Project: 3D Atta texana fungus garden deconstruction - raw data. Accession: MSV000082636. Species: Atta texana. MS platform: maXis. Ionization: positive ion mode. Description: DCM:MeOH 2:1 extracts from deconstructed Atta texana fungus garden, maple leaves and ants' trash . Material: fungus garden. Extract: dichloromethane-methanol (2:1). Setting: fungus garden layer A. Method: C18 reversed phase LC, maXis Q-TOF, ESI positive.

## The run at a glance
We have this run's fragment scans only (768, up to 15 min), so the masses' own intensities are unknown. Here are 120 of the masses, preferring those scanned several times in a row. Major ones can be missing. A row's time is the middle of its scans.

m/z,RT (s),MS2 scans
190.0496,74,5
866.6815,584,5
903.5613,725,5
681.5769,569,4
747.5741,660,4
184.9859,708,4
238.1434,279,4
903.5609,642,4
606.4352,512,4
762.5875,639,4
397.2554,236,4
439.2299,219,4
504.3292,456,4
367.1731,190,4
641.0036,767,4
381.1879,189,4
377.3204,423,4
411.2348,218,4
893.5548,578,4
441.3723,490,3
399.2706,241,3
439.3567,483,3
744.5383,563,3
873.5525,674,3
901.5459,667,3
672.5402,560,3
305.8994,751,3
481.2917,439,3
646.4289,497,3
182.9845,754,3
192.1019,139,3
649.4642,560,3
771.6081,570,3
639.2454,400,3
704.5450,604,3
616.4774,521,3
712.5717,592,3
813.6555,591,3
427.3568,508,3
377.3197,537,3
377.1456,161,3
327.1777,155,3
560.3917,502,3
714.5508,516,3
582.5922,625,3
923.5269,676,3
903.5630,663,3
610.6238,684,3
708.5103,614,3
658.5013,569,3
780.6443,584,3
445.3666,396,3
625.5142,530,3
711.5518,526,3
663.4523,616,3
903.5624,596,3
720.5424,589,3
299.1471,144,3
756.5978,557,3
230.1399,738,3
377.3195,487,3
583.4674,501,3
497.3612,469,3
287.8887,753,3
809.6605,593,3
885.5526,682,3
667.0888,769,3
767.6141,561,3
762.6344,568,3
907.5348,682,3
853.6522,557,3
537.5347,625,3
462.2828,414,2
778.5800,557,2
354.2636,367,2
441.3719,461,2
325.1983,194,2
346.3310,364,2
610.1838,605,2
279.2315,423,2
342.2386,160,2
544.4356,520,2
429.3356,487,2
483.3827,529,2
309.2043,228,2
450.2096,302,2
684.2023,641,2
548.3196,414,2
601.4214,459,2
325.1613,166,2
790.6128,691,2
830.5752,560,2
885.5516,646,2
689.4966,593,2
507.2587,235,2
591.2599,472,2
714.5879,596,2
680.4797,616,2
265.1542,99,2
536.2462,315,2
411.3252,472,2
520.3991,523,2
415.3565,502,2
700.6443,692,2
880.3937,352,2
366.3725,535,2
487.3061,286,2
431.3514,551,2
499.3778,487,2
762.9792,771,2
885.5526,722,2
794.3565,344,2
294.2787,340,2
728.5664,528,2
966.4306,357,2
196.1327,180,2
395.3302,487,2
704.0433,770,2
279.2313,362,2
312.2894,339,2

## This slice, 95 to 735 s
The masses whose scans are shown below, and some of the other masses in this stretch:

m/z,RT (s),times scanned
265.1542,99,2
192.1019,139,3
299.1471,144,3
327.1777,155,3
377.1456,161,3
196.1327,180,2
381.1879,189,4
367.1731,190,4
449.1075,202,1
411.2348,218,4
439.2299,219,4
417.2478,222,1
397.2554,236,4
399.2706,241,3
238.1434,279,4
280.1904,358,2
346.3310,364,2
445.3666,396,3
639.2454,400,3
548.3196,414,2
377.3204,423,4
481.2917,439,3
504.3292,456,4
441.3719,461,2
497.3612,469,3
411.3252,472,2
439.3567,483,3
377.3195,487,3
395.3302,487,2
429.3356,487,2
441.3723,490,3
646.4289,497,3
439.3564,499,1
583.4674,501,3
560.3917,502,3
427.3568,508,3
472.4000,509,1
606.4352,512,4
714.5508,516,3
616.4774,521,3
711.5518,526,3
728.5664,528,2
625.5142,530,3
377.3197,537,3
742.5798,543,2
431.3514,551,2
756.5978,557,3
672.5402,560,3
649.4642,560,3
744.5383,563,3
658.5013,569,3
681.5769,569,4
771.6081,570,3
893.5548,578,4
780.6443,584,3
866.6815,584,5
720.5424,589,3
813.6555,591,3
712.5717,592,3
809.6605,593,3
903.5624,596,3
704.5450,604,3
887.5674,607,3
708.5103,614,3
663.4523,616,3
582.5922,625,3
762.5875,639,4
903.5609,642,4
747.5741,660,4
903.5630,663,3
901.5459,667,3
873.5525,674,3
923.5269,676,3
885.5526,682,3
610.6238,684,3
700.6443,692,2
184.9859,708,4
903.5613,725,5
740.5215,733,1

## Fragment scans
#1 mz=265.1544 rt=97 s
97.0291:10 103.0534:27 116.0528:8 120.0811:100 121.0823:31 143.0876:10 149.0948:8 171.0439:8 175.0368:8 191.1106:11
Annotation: C14H21N2O3+; most likely C14H20N2O3 as [M+H]+. No structure assigned. (p = 0.91). Class: Carboxylic acids and derivatives.
Peak assignments:
120.0811: C8H10N+
103.0534: C8H7+
97.0291: C5H5O2+
Candidates for C14H20N2O3 [M+H]+, with the chance of each:
0.21 Phenylalanylvaline, CC(C)C(NC(=O)C(N)Cc1ccccc1)C(=O)O
0.04 Valylphenylalanine, CC(C)C(N)C(=O)NC(Cc1ccccc1)C(=O)O
0.75 other

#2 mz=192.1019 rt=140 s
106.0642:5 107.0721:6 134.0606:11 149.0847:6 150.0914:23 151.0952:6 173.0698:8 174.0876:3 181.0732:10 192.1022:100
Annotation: Composition C11H14NO2+; not identified further. (p = 0.99).
Peak assignments:
192.1022: C11H14NO2+ precursor
150.0914: C9H12NO+
134.0606: C8H8NO+
107.0721: C7H9N+•
106.0642: C7H8N+

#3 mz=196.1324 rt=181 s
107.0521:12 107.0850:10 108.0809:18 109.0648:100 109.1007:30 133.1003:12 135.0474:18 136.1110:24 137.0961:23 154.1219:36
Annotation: Composition C11H18NO2+; not identified further. (p = 1.00).
Peak assignments:
154.1219: C9H16NO+
137.0961: C9H13O+
136.1110: C9H14N+
133.1003: C10H13+
109.1007: C8H13+
109.0648: C7H9O+
108.0809: C7H10N+
107.0850: C8H11+

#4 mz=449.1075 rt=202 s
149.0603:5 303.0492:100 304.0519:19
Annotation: Composition C21H21O11+; not identified further. (p = 1.00). Class: Flavonoids.
Peak assignments:
303.0492: C15H11O7+
149.0603: C9H9O2+

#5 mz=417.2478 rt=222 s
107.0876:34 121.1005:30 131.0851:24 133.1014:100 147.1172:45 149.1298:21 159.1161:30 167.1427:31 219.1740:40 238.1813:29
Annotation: Composition C21H37O8+; not identified further. (p = 0.97).
Peak assignments:
219.1740: C15H23O+
167.1427: C11H19O+
159.1161: C12H15+
147.1172: C11H15+
133.1014: C10H13+
131.0851: C10H11+
121.1005: C9H13+

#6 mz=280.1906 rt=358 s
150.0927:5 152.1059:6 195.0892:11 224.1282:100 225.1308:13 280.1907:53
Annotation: C16H26NO3+; most likely C16H25NO3 as [M+H]+. No structure assigned. (p = 0.97).
Peak assignments:
280.1907: C16H26NO3+ precursor
224.1282: C12H18NO3+
195.0892: C10H13NO3+•
152.1059: C9H14NO+

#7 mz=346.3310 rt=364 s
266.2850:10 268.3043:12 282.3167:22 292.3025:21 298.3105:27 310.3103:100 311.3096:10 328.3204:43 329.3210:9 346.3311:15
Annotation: C20H44NO3+; most likely C20H43NO3 as [M+H]+. No structure assigned. (p = 0.96).
Peak assignments:
346.3311: C20H44NO3+ precursor
328.3204: C20H42NO2+
310.3103: C20H40NO+
298.3105: C19H40NO+
266.2850: C18H36N+

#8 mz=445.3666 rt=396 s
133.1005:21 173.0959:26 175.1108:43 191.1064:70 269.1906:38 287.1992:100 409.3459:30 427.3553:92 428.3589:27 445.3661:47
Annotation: Composition C29H49O3+; not identified further. (p = 1.00).
Peak assignments:
445.3661: C29H49O3+ precursor
427.3553: C29H47O2+
409.3459: C29H45O+
287.1992: C19H27O2+
191.1064: C12H15O2+
175.1108: C12H15O+
173.0959: C12H13O+
133.1005: C10H13+

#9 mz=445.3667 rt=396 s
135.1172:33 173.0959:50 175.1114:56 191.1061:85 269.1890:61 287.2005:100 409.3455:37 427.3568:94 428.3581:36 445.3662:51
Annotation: Composition C29H49O3+; not identified further. (p = 1.00). Class: Steroids and steroid derivatives.
Peak assignments:
445.3662: C29H49O3+ precursor
427.3568: C29H47O2+
409.3455: C29H45O+
287.2005: C19H27O2+
191.1061: C12H15O2+
175.1114: C12H15O+
173.0959: C12H13O+
135.1172: C10H15+

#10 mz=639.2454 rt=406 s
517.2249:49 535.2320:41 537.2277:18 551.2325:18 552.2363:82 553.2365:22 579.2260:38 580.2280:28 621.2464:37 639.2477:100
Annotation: C35H35N4O8+; most likely C35H34N4O8 as [M+H]+. No structure assigned. (p = 0.91). Class: Tetrapyrroles and derivatives.
Peak assignments:
639.2477: C35H35N4O8+ precursor
580.2280: C33H32N4O6+•
552.2363: C34H34NO6+
517.2249: C32H29N4O3+

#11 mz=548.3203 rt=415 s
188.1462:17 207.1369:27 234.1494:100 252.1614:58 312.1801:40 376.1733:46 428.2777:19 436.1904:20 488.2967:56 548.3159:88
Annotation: C28H47NNaO8+; most likely C28H47NO8 as [M+Na]+. No structure assigned. (p = 0.93). Class: Carboxylic acids and derivatives.
Peak assignments:
548.3159: C28H47NNaO8+ precursor
488.2967: C26H43NNaO6+
376.1733: C18H27NNaO6+
312.1801: C16H26NO5+
234.1494: C14H20NO2+
207.1369: C13H19O2+

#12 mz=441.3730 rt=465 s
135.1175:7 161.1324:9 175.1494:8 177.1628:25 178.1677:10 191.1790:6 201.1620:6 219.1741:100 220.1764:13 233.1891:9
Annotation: C30H49O2+; most likely C30H48O2 as [M+H]+. No structure assigned. (p = 0.97).
Peak assignments:
233.1891: C16H25O+
219.1741: C15H23O+
191.1790: C14H23+
177.1628: C13H21+
161.1324: C12H17+
135.1175: C10H15+

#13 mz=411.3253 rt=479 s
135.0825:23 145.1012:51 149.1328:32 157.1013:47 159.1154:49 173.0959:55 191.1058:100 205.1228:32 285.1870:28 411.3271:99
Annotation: Composition C28H43O2+; not identified further. (p = 0.95). Class: Steroids and steroid derivatives.
Peak assignments:
411.3271: C28H43O2+ precursor
205.1228: C13H17O2+
191.1058: C12H15O2+
173.0959: C12H13O+
157.1013: C12H13+
149.1328: C11H17+
145.1012: C11H13+
Candidates, with the chance of each:
0.25 1alpha,25-dihydroxyvitamin D2, C=C1C(=CC=C2CCCC3(C)C2CCC3C(C)C=CC(C)C(C)(C)O)CC(O)CC1O as [M+H-H2O]+
0.16 C=C1C(=CC=C2CCCC3(C)C2CCC3C(C)CCCC(C)(C)O)CC(O)C(=C)C1O as [M+H-H2O]+
0.09 C=C(C)C(C)C=CC(C)C1CCC2C(=CC=C3CC(O)CC(O)C3=C)CCCC21C as [M+H]+
0.50 other

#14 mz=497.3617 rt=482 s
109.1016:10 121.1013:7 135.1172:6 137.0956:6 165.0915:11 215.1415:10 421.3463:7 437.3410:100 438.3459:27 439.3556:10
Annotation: Composition C32H49O4+; not identified further. (p = 0.98).
Peak assignments:
439.3556: C30H47O2+
437.3410: C30H45O2+
421.3463: C30H45O+
215.1415: C15H19O+
165.0915: C10H13O2+
137.0956: C9H13O+
135.1172: C10H15+
121.1013: C9H13+
109.1016: C8H13+

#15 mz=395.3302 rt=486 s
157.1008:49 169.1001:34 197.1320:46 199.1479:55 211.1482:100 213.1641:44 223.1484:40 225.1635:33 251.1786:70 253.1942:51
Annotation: Composition C28H43O+; not identified further. (p = 1.00). Class: Steroids and steroid derivatives.
Peak assignments:
253.1942: C19H25+
251.1786: C19H23+
225.1635: C17H21+
223.1484: C17H19+
213.1641: C16H21+
211.1482: C16H19+
199.1479: C15H19+
197.1320: C15H17+
169.1001: C13H13+
157.1008: C12H13+

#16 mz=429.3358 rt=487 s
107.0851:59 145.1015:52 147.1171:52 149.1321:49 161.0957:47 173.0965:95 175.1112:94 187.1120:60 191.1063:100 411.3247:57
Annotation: C28H45O3+; most likely C28H44O3 as [M+H]+. No structure assigned. (p = 0.77). Class: Steroids and steroid derivatives.
Peak assignments:
411.3247: C28H43O2+
191.1063: C12H15O2+
187.1120: C13H15O+
175.1112: C12H15O+
173.0965: C12H13O+
161.0957: C11H13O+
149.1321: C11H17+
147.1171: C11H15+
145.1015: C11H13+
107.0851: C8H11+
Candidates for C28H44O3 [M+H]+, with the chance of each:
0.31 Ergosterol peroxide, CC(C)C(C)C=CC(C)C1CCC2C1(C)CCC1C23C=CC2(CC(O)CCC12C)OO3
0.09 CC(C)CC=CC(C)C1CCC2C1(C)CCC1C23C=CC2(CC(C)(O)CCC12C)OO3
0.04 CC(C)C(C)C=CC(C)C1CCC2(C)C1CCC1C3(C)CCC(O)CC34C=CC12OO4
0.56 other

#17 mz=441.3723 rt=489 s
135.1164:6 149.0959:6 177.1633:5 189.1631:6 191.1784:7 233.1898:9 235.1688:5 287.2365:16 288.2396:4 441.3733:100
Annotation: Tentative: 11-oxo-alpha-amyrin (C30H48O2, [M+H]+), CC1CCC2(C)CCC3(C)C(=CC(=O)C4C5(C)CCC(O)C(C)(C)C5CCC43C)C2C1C, or a close isomer.
Peak assignments:
441.3733: C30H49O2+ precursor
287.2365: C20H31O+
235.1688: C15H23O2+
233.1898: C16H25O+
191.1784: C14H23+
189.1631: C14H21+
177.1633: C13H21+
149.0959: C10H13O+
135.1164: C10H15+

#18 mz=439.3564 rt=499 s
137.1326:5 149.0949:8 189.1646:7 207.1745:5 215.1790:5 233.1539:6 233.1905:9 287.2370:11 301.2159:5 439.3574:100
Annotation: C30H47O2+; most likely C30H46O2 as [M+H]+. No structure assigned. (p = 0.96). Class: Prenol lipids.
Peak assignments:
439.3574: C30H47O2+ precursor
301.2159: C20H29O2+
287.2370: C20H31O+
233.1905: C16H25O+
233.1539: C15H21O2+
215.1790: C16H23+
207.1745: C14H23O+
149.0949: C10H13O+
137.1326: C10H17+

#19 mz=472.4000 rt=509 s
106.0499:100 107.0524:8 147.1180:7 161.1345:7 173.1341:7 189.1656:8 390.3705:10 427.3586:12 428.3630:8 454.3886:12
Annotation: Composition C27H54NO5+; not identified further. (p = 0.96).
Peak assignments:
454.3886: C27H52NO4+
390.3705: C26H48NO+
106.0499: C3H8NO3+

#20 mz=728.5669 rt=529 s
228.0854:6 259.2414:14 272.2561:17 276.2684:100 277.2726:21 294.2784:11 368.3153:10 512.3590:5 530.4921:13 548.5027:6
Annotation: Lipid HexCer 35:2;O3 (C41H77NO9, [M+H]+); chains and positions are not fixed. (p = 0.95).
Peak assignments:
548.5027: C35H66NO3+
530.4921: C35H64NO2+
512.3590: C28H50NO7+
368.3153: C22H42NO3+
294.2784: C19H36NO+
276.2684: C19H34N+
259.2414: C19H31+
228.0854: C10H14NO5+

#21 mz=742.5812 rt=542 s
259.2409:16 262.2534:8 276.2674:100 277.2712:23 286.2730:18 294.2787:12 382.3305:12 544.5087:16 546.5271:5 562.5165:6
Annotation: Lipid HexCer 36:2;O3 (C42H79NO9, [M+H]+); chains and positions are not fixed. (p = 0.96).
Peak assignments:
562.5165: C36H68NO3+
544.5087: C36H66NO2+
382.3305: C23H44NO3+
294.2787: C19H36NO+
286.2730: C17H36NO2+
276.2674: C19H34N+
262.2534: C18H32N+
259.2409: C19H31+

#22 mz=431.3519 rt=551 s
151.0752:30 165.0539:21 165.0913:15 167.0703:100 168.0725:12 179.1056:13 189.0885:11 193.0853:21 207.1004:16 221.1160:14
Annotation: Best ion formula, uncertain: C28H47O3+. (p = 0.72).
Peak assignments:
221.1160: C13H17O3+
207.1004: C12H15O3+
193.0853: C11H13O3+
179.1056: C11H15O2+
167.0703: C9H11O3+
165.0913: C10H13O2+
165.0539: C9H9O3+
151.0752: C9H11O2+

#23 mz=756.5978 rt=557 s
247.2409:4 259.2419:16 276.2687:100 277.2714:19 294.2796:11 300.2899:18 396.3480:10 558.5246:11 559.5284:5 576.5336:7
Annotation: C43H82NO9+; most likely C43H81NO9 as [M+H]+. No structure assigned. (p = 1.00). Class: Sphingolipids.
Peak assignments:
576.5336: C37H70NO3+
558.5246: C37H68NO2+
396.3480: C24H46NO3+
300.2899: C18H38NO2+
294.2796: C19H36NO+
276.2687: C19H34N+
259.2419: C19H31+
247.2409: C18H31+

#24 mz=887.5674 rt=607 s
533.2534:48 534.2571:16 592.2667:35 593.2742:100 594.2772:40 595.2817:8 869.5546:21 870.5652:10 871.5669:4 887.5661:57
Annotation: C55H75N4O6+; most likely C55H74N4O6 as [M+H]+. No structure assigned. (p = 0.98). Class: Tetrapyrroles and derivatives.
Peak assignments:
887.5661: C55H75N4O6+ precursor
869.5546: C55H73N4O5+
593.2742: C35H37N4O5+
592.2667: C37H38NO6+
533.2534: C33H33N4O3+

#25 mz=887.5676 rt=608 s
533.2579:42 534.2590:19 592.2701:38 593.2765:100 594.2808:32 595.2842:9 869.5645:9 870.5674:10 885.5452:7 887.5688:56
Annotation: C55H75N4O6+; most likely C55H74N4O6 as [M+H]+. No structure assigned. (p = 0.98). Class: Tetrapyrroles and derivatives.
Peak assignments:
887.5688: C55H75N4O6+ precursor
593.2765: C35H37N4O5+
592.2701: C37H38NO6+
533.2579: C35H35NO4+•

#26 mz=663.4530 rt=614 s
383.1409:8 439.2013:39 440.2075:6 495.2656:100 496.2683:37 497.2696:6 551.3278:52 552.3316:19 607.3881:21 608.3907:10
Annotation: Putatively Tris(2,4-di-tert-butylphenyl)phosphate (C42H63O4P, [M+H]+): CC(C)(C)c1ccc(OP(=O)(Oc2ccc(C(C)(C)C)cc2C(C)(C)C)Oc2ccc(C(C)(C)C)cc2C(C)(C)C)c(C(C)(C)C)c1 Regioisomers cannot be ruled out by MS2. (Organic acids and derivatives / Organic phosphoric acids and derivatives).
Peak assignments:
607.3881: C38H56O4P+
551.3278: C34H48O4P+
495.2656: C30H40O4P+
439.2013: C26H32O4P+
383.1409: C22H24O4P+

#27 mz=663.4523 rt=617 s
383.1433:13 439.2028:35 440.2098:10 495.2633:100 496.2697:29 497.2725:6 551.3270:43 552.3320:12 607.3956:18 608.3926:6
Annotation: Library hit: Tris(2,4-di-tert-butylphenyl)phosphate; C42H63O4P; [M+H]+; c1(OP(=O)(Oc2ccc(C(C)(C)C)cc2C(C)(C)C)Oc2ccc(C(C)(C)C)cc2C(C)(C)C)ccc(C(C)(C)C)cc1C(C)(C)C. Regioisomers cannot be ruled out by MS2.
Peak assignments:
551.3270: C34H48O4P+
495.2633: C30H40O4P+
439.2028: C26H32O4P+

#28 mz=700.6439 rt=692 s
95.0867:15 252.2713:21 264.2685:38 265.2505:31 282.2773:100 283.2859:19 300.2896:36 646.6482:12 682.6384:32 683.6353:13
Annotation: Composition C42H86NO6+; not identified further. (p = 0.99).
Peak assignments:
300.2896: C18H38NO2+
282.2773: C18H36NO+
264.2685: C18H34N+

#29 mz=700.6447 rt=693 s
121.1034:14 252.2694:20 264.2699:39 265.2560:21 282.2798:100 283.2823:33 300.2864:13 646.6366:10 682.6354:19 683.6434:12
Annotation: Composition C42H86NO6+; not identified further. (p = 0.98).
Peak assignments:
682.6354: C42H84NO5+
282.2798: C18H36NO+
252.2694: C17H34N+

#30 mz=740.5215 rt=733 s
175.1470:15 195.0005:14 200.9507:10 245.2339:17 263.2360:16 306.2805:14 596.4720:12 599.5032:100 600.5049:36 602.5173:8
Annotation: Level 3: PE 36:4 | C41H74NO8P | [M+H]+. Sum composition; the individual chains are not resolved.
Peak assignments:
599.5032: C39H67O4+
263.2360: C18H31O+
175.1470: C13H19+

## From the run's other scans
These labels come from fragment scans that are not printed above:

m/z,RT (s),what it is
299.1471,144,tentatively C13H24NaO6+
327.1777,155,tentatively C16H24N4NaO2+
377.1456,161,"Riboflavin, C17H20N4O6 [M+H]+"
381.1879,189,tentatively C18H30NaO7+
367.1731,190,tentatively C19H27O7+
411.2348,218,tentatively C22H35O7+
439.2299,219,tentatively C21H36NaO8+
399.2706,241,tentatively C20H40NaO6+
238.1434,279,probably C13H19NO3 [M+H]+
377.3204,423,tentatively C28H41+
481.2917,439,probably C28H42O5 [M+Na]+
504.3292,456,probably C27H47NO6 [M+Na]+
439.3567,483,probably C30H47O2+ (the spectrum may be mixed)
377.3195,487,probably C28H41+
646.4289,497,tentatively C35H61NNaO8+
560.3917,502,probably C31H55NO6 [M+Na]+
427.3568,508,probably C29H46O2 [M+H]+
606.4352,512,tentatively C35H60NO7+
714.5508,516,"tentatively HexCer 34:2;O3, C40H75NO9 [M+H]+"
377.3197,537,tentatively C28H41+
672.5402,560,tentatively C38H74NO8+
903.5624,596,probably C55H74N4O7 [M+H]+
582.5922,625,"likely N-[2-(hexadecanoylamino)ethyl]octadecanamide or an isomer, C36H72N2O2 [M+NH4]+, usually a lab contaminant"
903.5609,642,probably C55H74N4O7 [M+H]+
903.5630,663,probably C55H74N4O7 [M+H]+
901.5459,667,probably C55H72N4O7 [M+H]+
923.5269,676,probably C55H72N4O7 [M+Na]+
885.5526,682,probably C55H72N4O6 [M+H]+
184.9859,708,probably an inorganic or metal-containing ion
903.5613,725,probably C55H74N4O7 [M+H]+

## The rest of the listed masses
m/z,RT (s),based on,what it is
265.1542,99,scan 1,probably C14H20N2O3 [M+H]+
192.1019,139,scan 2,C11H14NO2+
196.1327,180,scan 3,C11H18NO2+
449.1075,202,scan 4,C21H21O11+
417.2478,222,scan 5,C21H37O8+
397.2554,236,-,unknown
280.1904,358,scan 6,probably C16H25NO3 [M+H]+
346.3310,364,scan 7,probably C20H43NO3 [M+H]+
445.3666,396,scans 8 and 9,C29H49O3+
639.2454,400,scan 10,probably C35H34N4O8 [M+H]+
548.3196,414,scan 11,probably C28H47NO8 [M+Na]+
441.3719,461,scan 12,probably C30H48O2 [M+H]+
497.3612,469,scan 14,C32H49O4+
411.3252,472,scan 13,C28H43O2+
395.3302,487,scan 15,C28H43O+
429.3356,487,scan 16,probably C28H44O3 [M+H]+
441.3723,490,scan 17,"tentatively 11-oxo-alpha-amyrin or an isomer, C30H48O2 [M+H]+"
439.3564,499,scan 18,probably C30H46O2 [M+H]+
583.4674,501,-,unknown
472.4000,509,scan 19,C27H54NO5+
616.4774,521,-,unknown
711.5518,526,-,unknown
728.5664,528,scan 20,"HexCer 35:2;O3, C41H77NO9 [M+H]+"
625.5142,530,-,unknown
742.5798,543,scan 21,"HexCer 36:2;O3, C42H79NO9 [M+H]+"
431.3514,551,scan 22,tentatively C28H47O3+
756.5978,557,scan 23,probably C43H81NO9 [M+H]+
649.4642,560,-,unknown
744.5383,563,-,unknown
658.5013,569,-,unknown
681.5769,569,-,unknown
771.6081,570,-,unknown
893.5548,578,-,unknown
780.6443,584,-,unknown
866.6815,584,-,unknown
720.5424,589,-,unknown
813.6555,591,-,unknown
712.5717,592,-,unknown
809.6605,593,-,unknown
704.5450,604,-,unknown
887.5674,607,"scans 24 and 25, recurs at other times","probably C55H74N4O6 [M+H]+ (perhaps background, or a peak's tail)"
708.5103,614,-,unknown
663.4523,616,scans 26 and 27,"putatively Tris(2,4-di-tert-butylphenyl)phosphate, C42H63O4P [M+H]+, usually a lab contaminant"
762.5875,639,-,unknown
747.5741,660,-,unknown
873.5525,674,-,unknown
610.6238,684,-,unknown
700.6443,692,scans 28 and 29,C42H86NO6+
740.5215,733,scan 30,"PE 36:4, C41H74NO8P [M+H]+"